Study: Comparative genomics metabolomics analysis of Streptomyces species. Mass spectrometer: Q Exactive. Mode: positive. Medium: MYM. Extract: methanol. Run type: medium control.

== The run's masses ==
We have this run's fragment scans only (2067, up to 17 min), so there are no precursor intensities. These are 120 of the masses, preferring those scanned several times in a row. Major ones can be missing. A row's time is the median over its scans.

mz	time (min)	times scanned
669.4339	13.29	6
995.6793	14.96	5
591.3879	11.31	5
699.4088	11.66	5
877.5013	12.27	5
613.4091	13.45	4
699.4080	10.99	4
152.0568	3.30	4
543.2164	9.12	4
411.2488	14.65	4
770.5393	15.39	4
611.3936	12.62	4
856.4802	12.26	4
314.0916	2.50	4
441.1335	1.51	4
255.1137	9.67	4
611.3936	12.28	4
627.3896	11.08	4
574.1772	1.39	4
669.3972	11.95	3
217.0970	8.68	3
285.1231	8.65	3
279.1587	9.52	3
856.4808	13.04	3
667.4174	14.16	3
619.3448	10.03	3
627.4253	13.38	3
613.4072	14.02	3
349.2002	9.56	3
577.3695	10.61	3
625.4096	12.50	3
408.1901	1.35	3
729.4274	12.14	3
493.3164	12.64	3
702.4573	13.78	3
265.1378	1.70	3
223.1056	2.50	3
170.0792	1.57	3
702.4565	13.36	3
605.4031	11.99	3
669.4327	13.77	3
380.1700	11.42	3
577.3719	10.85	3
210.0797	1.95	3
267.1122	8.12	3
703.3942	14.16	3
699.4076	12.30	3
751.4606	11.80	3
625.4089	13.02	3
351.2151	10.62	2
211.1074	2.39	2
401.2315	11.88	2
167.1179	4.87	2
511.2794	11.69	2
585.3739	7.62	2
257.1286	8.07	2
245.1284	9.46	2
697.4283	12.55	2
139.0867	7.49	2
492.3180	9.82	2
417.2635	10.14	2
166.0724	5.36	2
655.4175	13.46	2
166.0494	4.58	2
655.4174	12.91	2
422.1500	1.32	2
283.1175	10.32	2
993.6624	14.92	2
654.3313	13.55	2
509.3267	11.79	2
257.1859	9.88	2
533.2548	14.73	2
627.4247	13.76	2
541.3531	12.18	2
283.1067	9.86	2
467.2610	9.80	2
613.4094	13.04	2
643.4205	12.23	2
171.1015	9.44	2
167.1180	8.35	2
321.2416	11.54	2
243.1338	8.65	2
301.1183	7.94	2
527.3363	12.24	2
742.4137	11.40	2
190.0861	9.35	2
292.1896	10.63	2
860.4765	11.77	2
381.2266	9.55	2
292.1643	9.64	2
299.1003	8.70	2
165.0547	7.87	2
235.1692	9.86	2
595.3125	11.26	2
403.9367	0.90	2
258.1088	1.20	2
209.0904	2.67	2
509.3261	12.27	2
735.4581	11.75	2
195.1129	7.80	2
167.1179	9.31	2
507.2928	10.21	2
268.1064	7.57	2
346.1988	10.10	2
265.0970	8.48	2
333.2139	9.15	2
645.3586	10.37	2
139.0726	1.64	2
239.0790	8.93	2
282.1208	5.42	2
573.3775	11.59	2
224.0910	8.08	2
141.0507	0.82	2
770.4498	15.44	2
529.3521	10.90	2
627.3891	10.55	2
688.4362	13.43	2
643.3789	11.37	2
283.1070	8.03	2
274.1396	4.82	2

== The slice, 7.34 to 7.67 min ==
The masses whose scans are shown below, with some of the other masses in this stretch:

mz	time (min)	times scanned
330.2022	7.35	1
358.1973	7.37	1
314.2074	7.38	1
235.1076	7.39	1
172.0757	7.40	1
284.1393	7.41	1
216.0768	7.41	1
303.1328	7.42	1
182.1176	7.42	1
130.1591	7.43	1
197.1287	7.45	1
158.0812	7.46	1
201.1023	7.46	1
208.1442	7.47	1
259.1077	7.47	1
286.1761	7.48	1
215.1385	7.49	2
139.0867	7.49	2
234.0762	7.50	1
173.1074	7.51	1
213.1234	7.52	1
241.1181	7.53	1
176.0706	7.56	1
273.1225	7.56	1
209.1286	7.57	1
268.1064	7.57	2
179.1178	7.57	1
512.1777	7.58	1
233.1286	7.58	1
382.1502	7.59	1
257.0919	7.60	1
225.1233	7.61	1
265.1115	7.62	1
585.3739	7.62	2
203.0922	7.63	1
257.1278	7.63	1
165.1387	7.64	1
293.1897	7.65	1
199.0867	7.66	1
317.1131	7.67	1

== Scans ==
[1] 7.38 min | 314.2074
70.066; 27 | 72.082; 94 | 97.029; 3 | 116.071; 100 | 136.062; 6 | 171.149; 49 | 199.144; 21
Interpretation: [M+H]+ of C15H27N3O4; a weak lead is Val-Val-Pro, CC(C)C(N)C(=O)NC(C(=O)N1CCCC1C(=O)O)C(C)C or something close to it. Class: Carboxylic acids and derivatives.
Annotated peaks: 70.066: C4H8N+ | 72.082: C4H10N+ | 116.071: C5H10NO2+ | 171.149: C9H19N2O+ | 199.144: C10H19N2O2+

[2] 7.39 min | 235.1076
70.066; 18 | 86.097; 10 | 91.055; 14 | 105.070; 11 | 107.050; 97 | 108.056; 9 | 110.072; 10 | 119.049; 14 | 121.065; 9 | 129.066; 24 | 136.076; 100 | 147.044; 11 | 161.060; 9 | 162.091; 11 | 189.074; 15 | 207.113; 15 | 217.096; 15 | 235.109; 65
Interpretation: [M+H]+ of C12H14N2O3; a weak lead is cyclo(L-Tyr-Ala), CC1NC(=O)C(Cc2ccc(O)cc2)NC1=O or something close to it. Class: Carboxylic acids and derivatives.
Annotated peaks: 70.066: C4H8N+ | 91.055: C7H7+ | 105.070: C8H9+ | 107.050: C7H7O+ | 119.049: C8H7O+ | 121.065: C8H9O+ | 129.066: C5H9N2O2+ | 136.076: C8H10NO+ | 147.044: C9H7O2+ | 161.060: C10H9O2+ | 162.091: C10H12NO+ | 207.113: C11H15N2O2+ | 235.109: C12H15N2O3+ precursor

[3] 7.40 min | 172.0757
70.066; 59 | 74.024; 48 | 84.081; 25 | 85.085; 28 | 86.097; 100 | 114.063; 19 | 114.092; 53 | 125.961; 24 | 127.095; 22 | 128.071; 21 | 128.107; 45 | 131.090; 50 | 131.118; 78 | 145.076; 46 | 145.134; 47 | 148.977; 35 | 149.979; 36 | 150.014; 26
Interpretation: Best ion formula, uncertain: C11H10NO+. Possibly formed in the source. Much of the strong signal is not assigned to this ion.

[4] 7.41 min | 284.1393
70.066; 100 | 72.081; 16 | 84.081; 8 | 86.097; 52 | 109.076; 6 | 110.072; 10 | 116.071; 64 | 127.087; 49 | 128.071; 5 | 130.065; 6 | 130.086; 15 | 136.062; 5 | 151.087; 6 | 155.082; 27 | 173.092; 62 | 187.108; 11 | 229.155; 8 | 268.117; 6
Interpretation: Best ion formula, uncertain: C16H18N3O2+. Possibly formed in the source.
Annotated peaks: 70.066: C4H8N+ | 72.081: C4H10N+ | 84.081: C5H10N+ | 86.097: C5H12N+ | 109.076: C6H9N2+ | 110.072: C5H8N3+ | 116.071: C5H10NO2+ | 127.087: C6H11N2O+ | 128.071: C6H10NO2+ | 130.065: C9H8N+ | 130.086: C6H12NO2+ | 151.087: C8H11N2O+ | 155.082: C7H11N2O2+

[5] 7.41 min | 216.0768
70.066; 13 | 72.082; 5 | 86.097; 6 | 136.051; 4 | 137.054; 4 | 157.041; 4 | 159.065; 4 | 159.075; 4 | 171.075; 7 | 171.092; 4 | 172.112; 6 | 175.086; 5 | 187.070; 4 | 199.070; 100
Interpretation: Formula: undetermined. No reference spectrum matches.

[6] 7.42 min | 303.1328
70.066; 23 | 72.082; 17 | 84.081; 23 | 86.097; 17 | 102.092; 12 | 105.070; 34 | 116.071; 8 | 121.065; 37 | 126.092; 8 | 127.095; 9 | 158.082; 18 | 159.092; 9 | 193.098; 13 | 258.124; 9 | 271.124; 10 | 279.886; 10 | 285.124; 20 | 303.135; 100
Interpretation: Best ion formula, uncertain: C16H19N2O4+.
Annotated peaks: 70.066: C4H8N+ | 72.082: C4H10N+ | 84.081: C5H10N+ | 86.097: C5H12N+ | 102.092: C5H12NO+ | 105.070: C8H9+ | 116.071: C5H10NO2+ | 121.065: C8H9O+ | 126.092: C7H12NO+ | 158.082: C7H12NO3+ | 159.092: C10H11N2+ | 193.098: C10H13N2O2+ | 285.124: C16H17N2O3+ | 303.135: C16H19N2O4+ precursor

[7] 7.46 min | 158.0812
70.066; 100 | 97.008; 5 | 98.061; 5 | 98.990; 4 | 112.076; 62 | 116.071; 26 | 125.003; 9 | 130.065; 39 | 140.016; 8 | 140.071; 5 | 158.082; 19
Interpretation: Likely N-acetylproline, CC(=O)N1CCCC1C(=O)O (C7H11NO3, [M+H]+). Class: Carboxylic acids and derivatives.
Chance of each structure for C7H11NO3 [M+H]+: N-acetylproline, CC(=O)N1CCCC1C(=O)O: 0.80 | not listed: 0.20
Annotated peaks: 70.066: C4H8N+ pyrrolinium (proline/pyrrolidine immonium) | 98.061: C5H8NO+ | 112.076: C6H10NO+ | 116.071: C5H10NO2+ | 140.071: C7H10NO2+ | 158.082: C7H12NO3+ precursor

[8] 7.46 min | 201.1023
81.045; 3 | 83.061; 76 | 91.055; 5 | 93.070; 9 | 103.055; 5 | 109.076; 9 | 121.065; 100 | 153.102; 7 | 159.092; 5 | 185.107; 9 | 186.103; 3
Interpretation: Best ion formula, uncertain: C12H13N2O+. Another ion of the same compound would help confirm this.
Annotated peaks: 83.061: C4H7N2+ | 91.055: C7H7+ | 93.070: C7H9+ | 103.055: C8H7+ | 109.076: C6H9N2+ | 121.065: C8H9O+ | 159.092: C10H11N2+

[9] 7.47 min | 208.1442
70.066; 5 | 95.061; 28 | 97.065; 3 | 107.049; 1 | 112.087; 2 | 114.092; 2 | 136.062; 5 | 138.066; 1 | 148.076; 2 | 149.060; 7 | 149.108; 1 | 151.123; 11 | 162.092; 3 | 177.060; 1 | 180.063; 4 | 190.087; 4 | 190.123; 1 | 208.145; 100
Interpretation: Likely formula C11H17N3O ([M+H]+, ion C11H18N3O+).
Annotated peaks: 70.066: C4H8N+ | 95.061: C5H7N2+ | 107.049: C7H7O+ | 112.087: C5H10N3+ | 114.092: C6H12NO+ | 148.076: C9H10NO+ | 149.108: C9H13N2+ | 151.123: C9H15N2+ | 162.092: C10H12NO+ | 208.145: C11H18N3O+ precursor

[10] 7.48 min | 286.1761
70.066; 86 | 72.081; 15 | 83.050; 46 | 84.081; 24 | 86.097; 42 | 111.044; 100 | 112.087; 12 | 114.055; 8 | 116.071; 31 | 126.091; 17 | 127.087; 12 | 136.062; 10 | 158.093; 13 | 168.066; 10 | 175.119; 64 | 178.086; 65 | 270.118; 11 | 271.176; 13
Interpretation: Likely formula C13H23N3O4 ([M+H]+, ion C13H24N3O4+).
Annotated peaks: 70.066: C4H8N+ | 72.081: C4H10N+ | 83.050: C5H7O+ | 84.081: C5H10N+ | 86.097: C5H12N+ | 111.044: C6H7O2+ | 112.087: C5H10N3+ | 114.055: C5H8NO2+ | 116.071: C5H10NO2+ | 126.091: C7H12NO+ | 127.087: C6H11N2O+ | 158.093: C6H12N3O2+ | 168.066: C8H10NO3+ | 178.086: C10H12NO2+

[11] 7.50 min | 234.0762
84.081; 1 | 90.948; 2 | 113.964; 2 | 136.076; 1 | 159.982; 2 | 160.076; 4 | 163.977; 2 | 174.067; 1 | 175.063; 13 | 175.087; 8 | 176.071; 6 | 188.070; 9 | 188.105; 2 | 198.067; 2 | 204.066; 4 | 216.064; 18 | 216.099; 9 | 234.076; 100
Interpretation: Likely formula C12H11NO4 ([M+H]+, ion C12H12NO4+).

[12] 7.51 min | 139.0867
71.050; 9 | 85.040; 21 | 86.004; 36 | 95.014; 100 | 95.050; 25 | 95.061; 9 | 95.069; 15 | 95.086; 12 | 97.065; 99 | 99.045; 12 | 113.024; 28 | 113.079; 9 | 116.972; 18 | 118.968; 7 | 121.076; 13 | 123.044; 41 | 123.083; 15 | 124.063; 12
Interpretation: Best ion formula, uncertain: C7H11N2O+. Much of the strong signal is not assigned to this ion.

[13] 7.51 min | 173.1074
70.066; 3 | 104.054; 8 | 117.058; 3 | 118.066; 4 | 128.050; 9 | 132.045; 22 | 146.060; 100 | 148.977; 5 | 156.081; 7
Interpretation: Best ion formula, uncertain: C11H13N2+. Much of the strong signal is not assigned to this ion.

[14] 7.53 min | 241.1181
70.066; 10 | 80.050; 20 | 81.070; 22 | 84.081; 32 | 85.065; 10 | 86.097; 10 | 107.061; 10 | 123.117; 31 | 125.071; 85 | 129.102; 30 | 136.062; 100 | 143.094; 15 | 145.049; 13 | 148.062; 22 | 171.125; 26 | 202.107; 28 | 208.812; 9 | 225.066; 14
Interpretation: Best ion formula, uncertain: C11H17N2O4+.
Annotated peaks: 70.066: C4H8N+ | 80.050: C5H6N+ | 81.070: C6H9+ | 84.081: C5H10N+ | 85.065: C5H9O+ | 86.097: C5H12N+ | 107.061: C6H7N2+ | 123.117: C9H15+ | 125.071: C6H9N2O+ | 129.102: C6H13N2O+ | 145.049: C6H9O4+ | 148.062: C5H10NO4+ | 202.107: C9H16NO4+

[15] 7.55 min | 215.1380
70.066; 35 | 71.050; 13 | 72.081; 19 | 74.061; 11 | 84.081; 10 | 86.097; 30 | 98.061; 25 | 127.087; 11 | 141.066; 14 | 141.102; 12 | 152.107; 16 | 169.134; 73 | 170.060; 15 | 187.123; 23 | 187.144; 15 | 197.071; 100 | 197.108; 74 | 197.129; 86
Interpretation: Mass differences fit H2O to 197.129, CO to 187.144, CH2O2 to 169.134. Small ions: 169.134 C9H17N2O+, 152.107 C9H14NO+, 141.102 C7H13N2O+, 141.066 C6H9N2O2+, 127.087 C6H11N2O+, 98.061 C5H8NO+, 86.097 C5H12N+, 84.081 C5H10N+, 74.061 C3H8NO+, 72.081 C4H10N+, 71.050 C4H7O+. Often a marker: 86.097 (leucine or isoleucine immonium); isomers are possible. Formula: undetermined. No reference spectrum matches.

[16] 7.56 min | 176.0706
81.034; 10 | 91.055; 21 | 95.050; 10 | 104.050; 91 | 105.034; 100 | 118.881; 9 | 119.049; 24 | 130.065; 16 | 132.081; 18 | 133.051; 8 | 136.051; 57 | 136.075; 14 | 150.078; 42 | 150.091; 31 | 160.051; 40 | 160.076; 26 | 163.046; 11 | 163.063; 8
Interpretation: Best ion formula, uncertain: C10H10NO2+. Possibly formed in the source.
Annotated peaks: 81.034: C5H5O+ | 91.055: C7H7+ | 95.050: C6H7O+ | 104.050: C7H6N+ | 105.034: C7H5O+ | 119.049: C8H7O+ | 130.065: C9H8N+ | 132.081: C9H10N+

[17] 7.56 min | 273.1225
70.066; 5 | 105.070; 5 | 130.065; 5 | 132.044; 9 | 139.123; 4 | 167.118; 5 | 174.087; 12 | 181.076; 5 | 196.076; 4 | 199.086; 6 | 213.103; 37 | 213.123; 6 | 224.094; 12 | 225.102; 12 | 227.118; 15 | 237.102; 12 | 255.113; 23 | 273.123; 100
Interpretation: Best ion formula, uncertain: C15H17N2O3+.
Annotated peaks: 70.066: C4H8N+ | 105.070: C8H9+ | 130.065: C9H8N+ | 132.044: C8H6NO+ | 181.076: C12H9N2+ | 196.076: C13H10NO+ | 199.086: C12H11N2O+ | 213.103: C13H13N2O+ | 224.094: C14H12N2O+• | 225.102: C14H13N2O+ | 227.118: C14H15N2O+ | 237.102: C15H13N2O+ | 255.113: C15H15N2O2+ | 273.123: C15H17N2O3+ precursor

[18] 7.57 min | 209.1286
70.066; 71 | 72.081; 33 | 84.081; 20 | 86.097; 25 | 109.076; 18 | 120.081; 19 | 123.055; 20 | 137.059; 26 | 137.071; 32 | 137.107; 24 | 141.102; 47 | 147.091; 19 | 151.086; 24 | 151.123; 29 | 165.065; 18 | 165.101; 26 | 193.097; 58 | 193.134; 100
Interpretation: Ion formula C11H17N2O2+; adduct and structure open. Class: Carboxylic acids and derivatives. This scan alone may not settle the call.
Annotated peaks: 70.066: C4H8N+ | 72.081: C4H10N+ | 84.081: C5H10N+ | 86.097: C5H12N+ | 109.076: C6H9N2+ | 120.081: C8H10N+ | 123.055: C6H7N2O+ | 137.059: C8H9O2+ | 137.071: C7H9N2O+ | 137.107: C8H13N2+ | 141.102: C7H13N2O+ | 147.091: C9H11N2+ | 151.086: C8H11N2O+ | 151.123: C9H15N2+ | 193.097: C10H13N2O2+

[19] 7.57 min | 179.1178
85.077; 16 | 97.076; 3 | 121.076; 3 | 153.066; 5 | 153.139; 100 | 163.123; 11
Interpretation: Best ion formula, uncertain: C10H15N2O+. Much of the strong signal is not assigned to this ion.

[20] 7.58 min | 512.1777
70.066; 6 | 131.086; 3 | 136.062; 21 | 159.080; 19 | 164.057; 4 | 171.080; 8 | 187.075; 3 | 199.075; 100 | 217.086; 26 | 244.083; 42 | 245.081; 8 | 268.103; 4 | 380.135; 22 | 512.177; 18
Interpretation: Mass differences fit C5H8O4 to 380.135. Small ions: 136.062 C5H6N5+. Often a marker: 136.062 (protonated adenine); isomers are possible. Tentative formulas, best first: C24H26N5O8+ 0.14. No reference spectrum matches.

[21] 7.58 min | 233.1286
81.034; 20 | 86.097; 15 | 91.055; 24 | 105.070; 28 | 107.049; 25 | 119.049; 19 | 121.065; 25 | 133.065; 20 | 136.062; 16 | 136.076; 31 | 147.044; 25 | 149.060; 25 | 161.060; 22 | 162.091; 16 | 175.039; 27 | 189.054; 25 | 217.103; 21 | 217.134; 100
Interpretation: Best ion formula, uncertain: C13H17N2O2+. Another ion of the same compound would help confirm this.
Annotated peaks: 81.034: C5H5O+ | 86.097: C5H12N+ | 91.055: C7H7+ | 105.070: C8H9+ | 107.049: C7H7O+ | 119.049: C8H7O+ | 121.065: C8H9O+ | 133.065: C9H9O+ | 136.076: C8H10NO+ | 147.044: C9H7O2+ | 149.060: C9H9O2+ | 161.060: C10H9O2+ | 162.091: C10H12NO+

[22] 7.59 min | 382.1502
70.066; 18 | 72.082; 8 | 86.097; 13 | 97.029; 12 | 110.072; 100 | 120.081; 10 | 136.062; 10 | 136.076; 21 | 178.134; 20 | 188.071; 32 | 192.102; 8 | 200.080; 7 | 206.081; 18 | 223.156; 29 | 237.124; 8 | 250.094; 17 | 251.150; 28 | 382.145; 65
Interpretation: Small ions: 136.076 C8H10NO+, 136.062 C5H6N5+, 120.081 C8H10N+, 110.072 C5H8N3+, 70.066 C4H8N+. Often a marker: 136.076 (tyrosine immonium), 110.072 (histidine immonium), 70.066 (proline immonium); isomers are possible. Tentative formulas, best first: C15H21KN9O+ 0.30. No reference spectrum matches.

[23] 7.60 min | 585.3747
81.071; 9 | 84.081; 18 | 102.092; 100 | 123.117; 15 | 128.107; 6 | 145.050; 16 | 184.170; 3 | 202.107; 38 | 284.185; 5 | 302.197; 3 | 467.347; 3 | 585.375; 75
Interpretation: Best ion formula, uncertain: C30H53N2O9+.
Chance of each structure for C30H52N2O9 [M+H]+: CC1(C)CC(OC(=O)CCC(=O)OC2CC(C)(C)N(CCOC(=O)CCC(=O)O)C(C)(C)C2)CC(C)(C)N1CCO (in silico): 0.10 | not listed: 0.90
Annotated peaks: 81.071: C6H9+ | 84.081: C5H10N+ | 102.092: C5H12NO+ | 123.117: C9H15+ | 128.107: C7H14NO+ | 145.050: C6H9O4+ | 202.107: C9H16NO4+ | 284.185: C15H26NO4+ | 585.375: C30H53N2O9+ precursor

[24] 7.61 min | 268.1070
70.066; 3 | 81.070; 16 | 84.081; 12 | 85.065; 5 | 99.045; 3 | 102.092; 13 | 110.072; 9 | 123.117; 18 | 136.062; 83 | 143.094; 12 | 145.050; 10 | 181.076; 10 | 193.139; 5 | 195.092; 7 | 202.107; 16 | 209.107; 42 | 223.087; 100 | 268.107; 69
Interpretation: Mass differences fit CH3NO to 223.087. Small ions: 136.062 C5H6N5+, 110.072 C5H8N3+, 102.092 C5H12NO+, 84.081 C5H10N+, 81.070 C6H9+. Often a marker: 136.062 (protonated adenine); isomers are possible. Formula: undetermined. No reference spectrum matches.

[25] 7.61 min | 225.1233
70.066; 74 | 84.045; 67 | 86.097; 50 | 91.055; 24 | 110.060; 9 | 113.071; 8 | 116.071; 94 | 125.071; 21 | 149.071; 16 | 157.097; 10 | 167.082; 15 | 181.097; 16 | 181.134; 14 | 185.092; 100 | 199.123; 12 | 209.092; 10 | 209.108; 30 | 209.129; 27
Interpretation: Best ion formula, uncertain: C11H17N2O3+.
Annotated peaks: 70.066: C4H8N+ | 84.045: C4H6NO+ | 86.097: C5H12N+ | 91.055: C7H7+ | 110.060: C6H8NO+ | 113.071: C5H9N2O+ | 116.071: C5H10NO2+ | 125.071: C6H9N2O+ | 149.071: C8H9N2O+ | 157.097: C7H13N2O2+ | 167.082: C8H11N2O2+ | 181.097: C9H13N2O2+ | 181.134: C10H17N2O+ | 185.092: C8H13N2O3+ | 209.092: C10H13N2O3+

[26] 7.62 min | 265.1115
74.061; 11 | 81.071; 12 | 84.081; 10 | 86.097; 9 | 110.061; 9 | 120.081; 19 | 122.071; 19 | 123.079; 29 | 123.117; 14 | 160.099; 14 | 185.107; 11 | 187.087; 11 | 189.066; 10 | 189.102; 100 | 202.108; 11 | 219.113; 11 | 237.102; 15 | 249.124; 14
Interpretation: Tentative formulas, best first: C12H17N4OS+ 0.71. If C12H17N4OS+: fragments: 189.102 C11H13N2O+, 187.087 C11H11N2O+, 185.107 C12H13N2+, 123.117 C9H15+, 122.071 C6H8N3+, 120.081 C8H10N+, 110.061 C6H8NO+, 86.097 C5H12N+, 84.081 C5H10N+, 81.071 C6H9+, 74.061 C3H8NO+. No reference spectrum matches.

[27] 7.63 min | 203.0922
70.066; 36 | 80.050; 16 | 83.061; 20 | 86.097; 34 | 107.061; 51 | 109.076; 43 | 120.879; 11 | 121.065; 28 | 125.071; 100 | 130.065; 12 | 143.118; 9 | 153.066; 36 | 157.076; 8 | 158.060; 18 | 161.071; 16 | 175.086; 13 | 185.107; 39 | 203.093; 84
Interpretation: Tentative formulas, best first: C10H11N4O+ 0.60. Top candidate: [M+H]+ of C10H10N4O. If C10H11N4O+: peaks explained: 161.071 C9H9N2O+, 130.065 C9H8N+, 125.071 C6H9N2O+, 121.065 C8H9O+, 109.076 C6H9N2+, 107.061 C6H7N2+, 83.061 C4H7N2+, 80.050 C5H6N+, 70.066 C4H8N+. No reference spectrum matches.

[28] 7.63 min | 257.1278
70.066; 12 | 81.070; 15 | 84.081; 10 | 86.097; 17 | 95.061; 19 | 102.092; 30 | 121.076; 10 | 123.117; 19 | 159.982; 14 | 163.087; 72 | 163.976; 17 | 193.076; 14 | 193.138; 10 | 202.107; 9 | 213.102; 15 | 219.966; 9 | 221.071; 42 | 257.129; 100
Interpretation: Small ions: 123.117 C9H15+, 121.076 C7H9N2+, 102.092 C5H12NO+, 95.061 C5H7N2+, 86.097 C5H12N+, 84.081 C5H10N+, 81.070 C6H9+, 70.066 C4H8N+. Often a marker: 86.097 (leucine or isoleucine immonium), 70.066 (proline immonium); isomers are possible. Formula: undetermined. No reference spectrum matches.

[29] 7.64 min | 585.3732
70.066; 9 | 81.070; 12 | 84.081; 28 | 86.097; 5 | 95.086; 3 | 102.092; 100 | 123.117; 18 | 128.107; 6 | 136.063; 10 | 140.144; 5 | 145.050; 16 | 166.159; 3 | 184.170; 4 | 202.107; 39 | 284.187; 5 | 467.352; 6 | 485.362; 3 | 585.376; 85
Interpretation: Best ion formula, uncertain: C30H53N2O9+.
Chance of each structure for C30H52N2O9 [M+H]+: CC1(C)CC(OC(=O)CCC(=O)OC2CC(C)(C)N(CCOC(=O)CCC(=O)O)C(C)(C)C2)CC(C)(C)N1CCO (in silico): 0.10 | not listed: 0.90
Annotated peaks: 70.066: C4H8N+ | 81.070: C6H9+ | 84.081: C5H10N+ | 86.097: C5H12N+ | 102.092: C5H12NO+ | 123.117: C9H15+ | 128.107: C7H14NO+ | 140.144: C9H18N+ | 145.050: C6H9O4+ | 202.107: C9H16NO4+ | 585.376: C30H53N2O9+ precursor

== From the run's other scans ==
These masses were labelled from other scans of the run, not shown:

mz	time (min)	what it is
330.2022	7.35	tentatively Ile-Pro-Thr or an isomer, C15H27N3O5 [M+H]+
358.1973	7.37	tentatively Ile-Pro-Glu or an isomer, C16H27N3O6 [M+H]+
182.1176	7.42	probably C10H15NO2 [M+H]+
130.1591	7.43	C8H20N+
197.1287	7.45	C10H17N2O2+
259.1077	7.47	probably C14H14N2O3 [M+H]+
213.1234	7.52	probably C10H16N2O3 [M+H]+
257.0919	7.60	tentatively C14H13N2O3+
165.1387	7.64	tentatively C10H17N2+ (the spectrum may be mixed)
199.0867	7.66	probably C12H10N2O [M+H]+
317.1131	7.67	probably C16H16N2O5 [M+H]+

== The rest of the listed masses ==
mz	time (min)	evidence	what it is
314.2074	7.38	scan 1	tentatively Val-Val-Pro or an isomer, C15H27N3O4 [M+H]+
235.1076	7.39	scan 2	tentatively cyclo(L-Tyr-Ala) or an isomer, C12H14N2O3 [M+H]+
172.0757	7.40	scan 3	tentatively C11H10NO+ (the spectrum may be mixed)
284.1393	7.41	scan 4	tentatively C16H18N3O2+
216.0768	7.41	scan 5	no label
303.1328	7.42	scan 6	tentatively C16H19N2O4+
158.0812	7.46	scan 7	likely N-acetylproline, C7H11NO3 [M+H]+
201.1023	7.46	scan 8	tentatively C12H13N2O+
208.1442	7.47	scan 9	probably C11H17N3O [M+H]+
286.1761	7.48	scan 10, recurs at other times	probably C13H23N3O4 [M+H]+ (perhaps background, or a peak's tail)
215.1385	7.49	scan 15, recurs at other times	no label (perhaps background, or a peak's tail)
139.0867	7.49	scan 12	tentatively C7H11N2O+ (the spectrum may be mixed)
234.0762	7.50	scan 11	probably C12H11NO4 [M+H]+
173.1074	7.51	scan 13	tentatively C11H13N2+ (the spectrum may be mixed)
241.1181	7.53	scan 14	tentatively C11H17N2O4+
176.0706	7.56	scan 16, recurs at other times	tentatively C10H10NO2+ (perhaps background, or a peak's tail)
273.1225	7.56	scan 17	tentatively C15H17N2O3+
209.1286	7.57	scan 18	probably C11H17N2O2+
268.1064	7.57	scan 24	no label
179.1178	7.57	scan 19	tentatively C10H15N2O+ (the spectrum may be mixed)
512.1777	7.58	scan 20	no label
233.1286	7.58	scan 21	tentatively C13H17N2O2+
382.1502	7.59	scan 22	no label
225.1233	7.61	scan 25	tentatively C11H17N2O3+
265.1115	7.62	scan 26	no label
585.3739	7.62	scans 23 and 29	tentatively C30H53N2O9+
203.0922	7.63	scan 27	no label
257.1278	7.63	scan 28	no label
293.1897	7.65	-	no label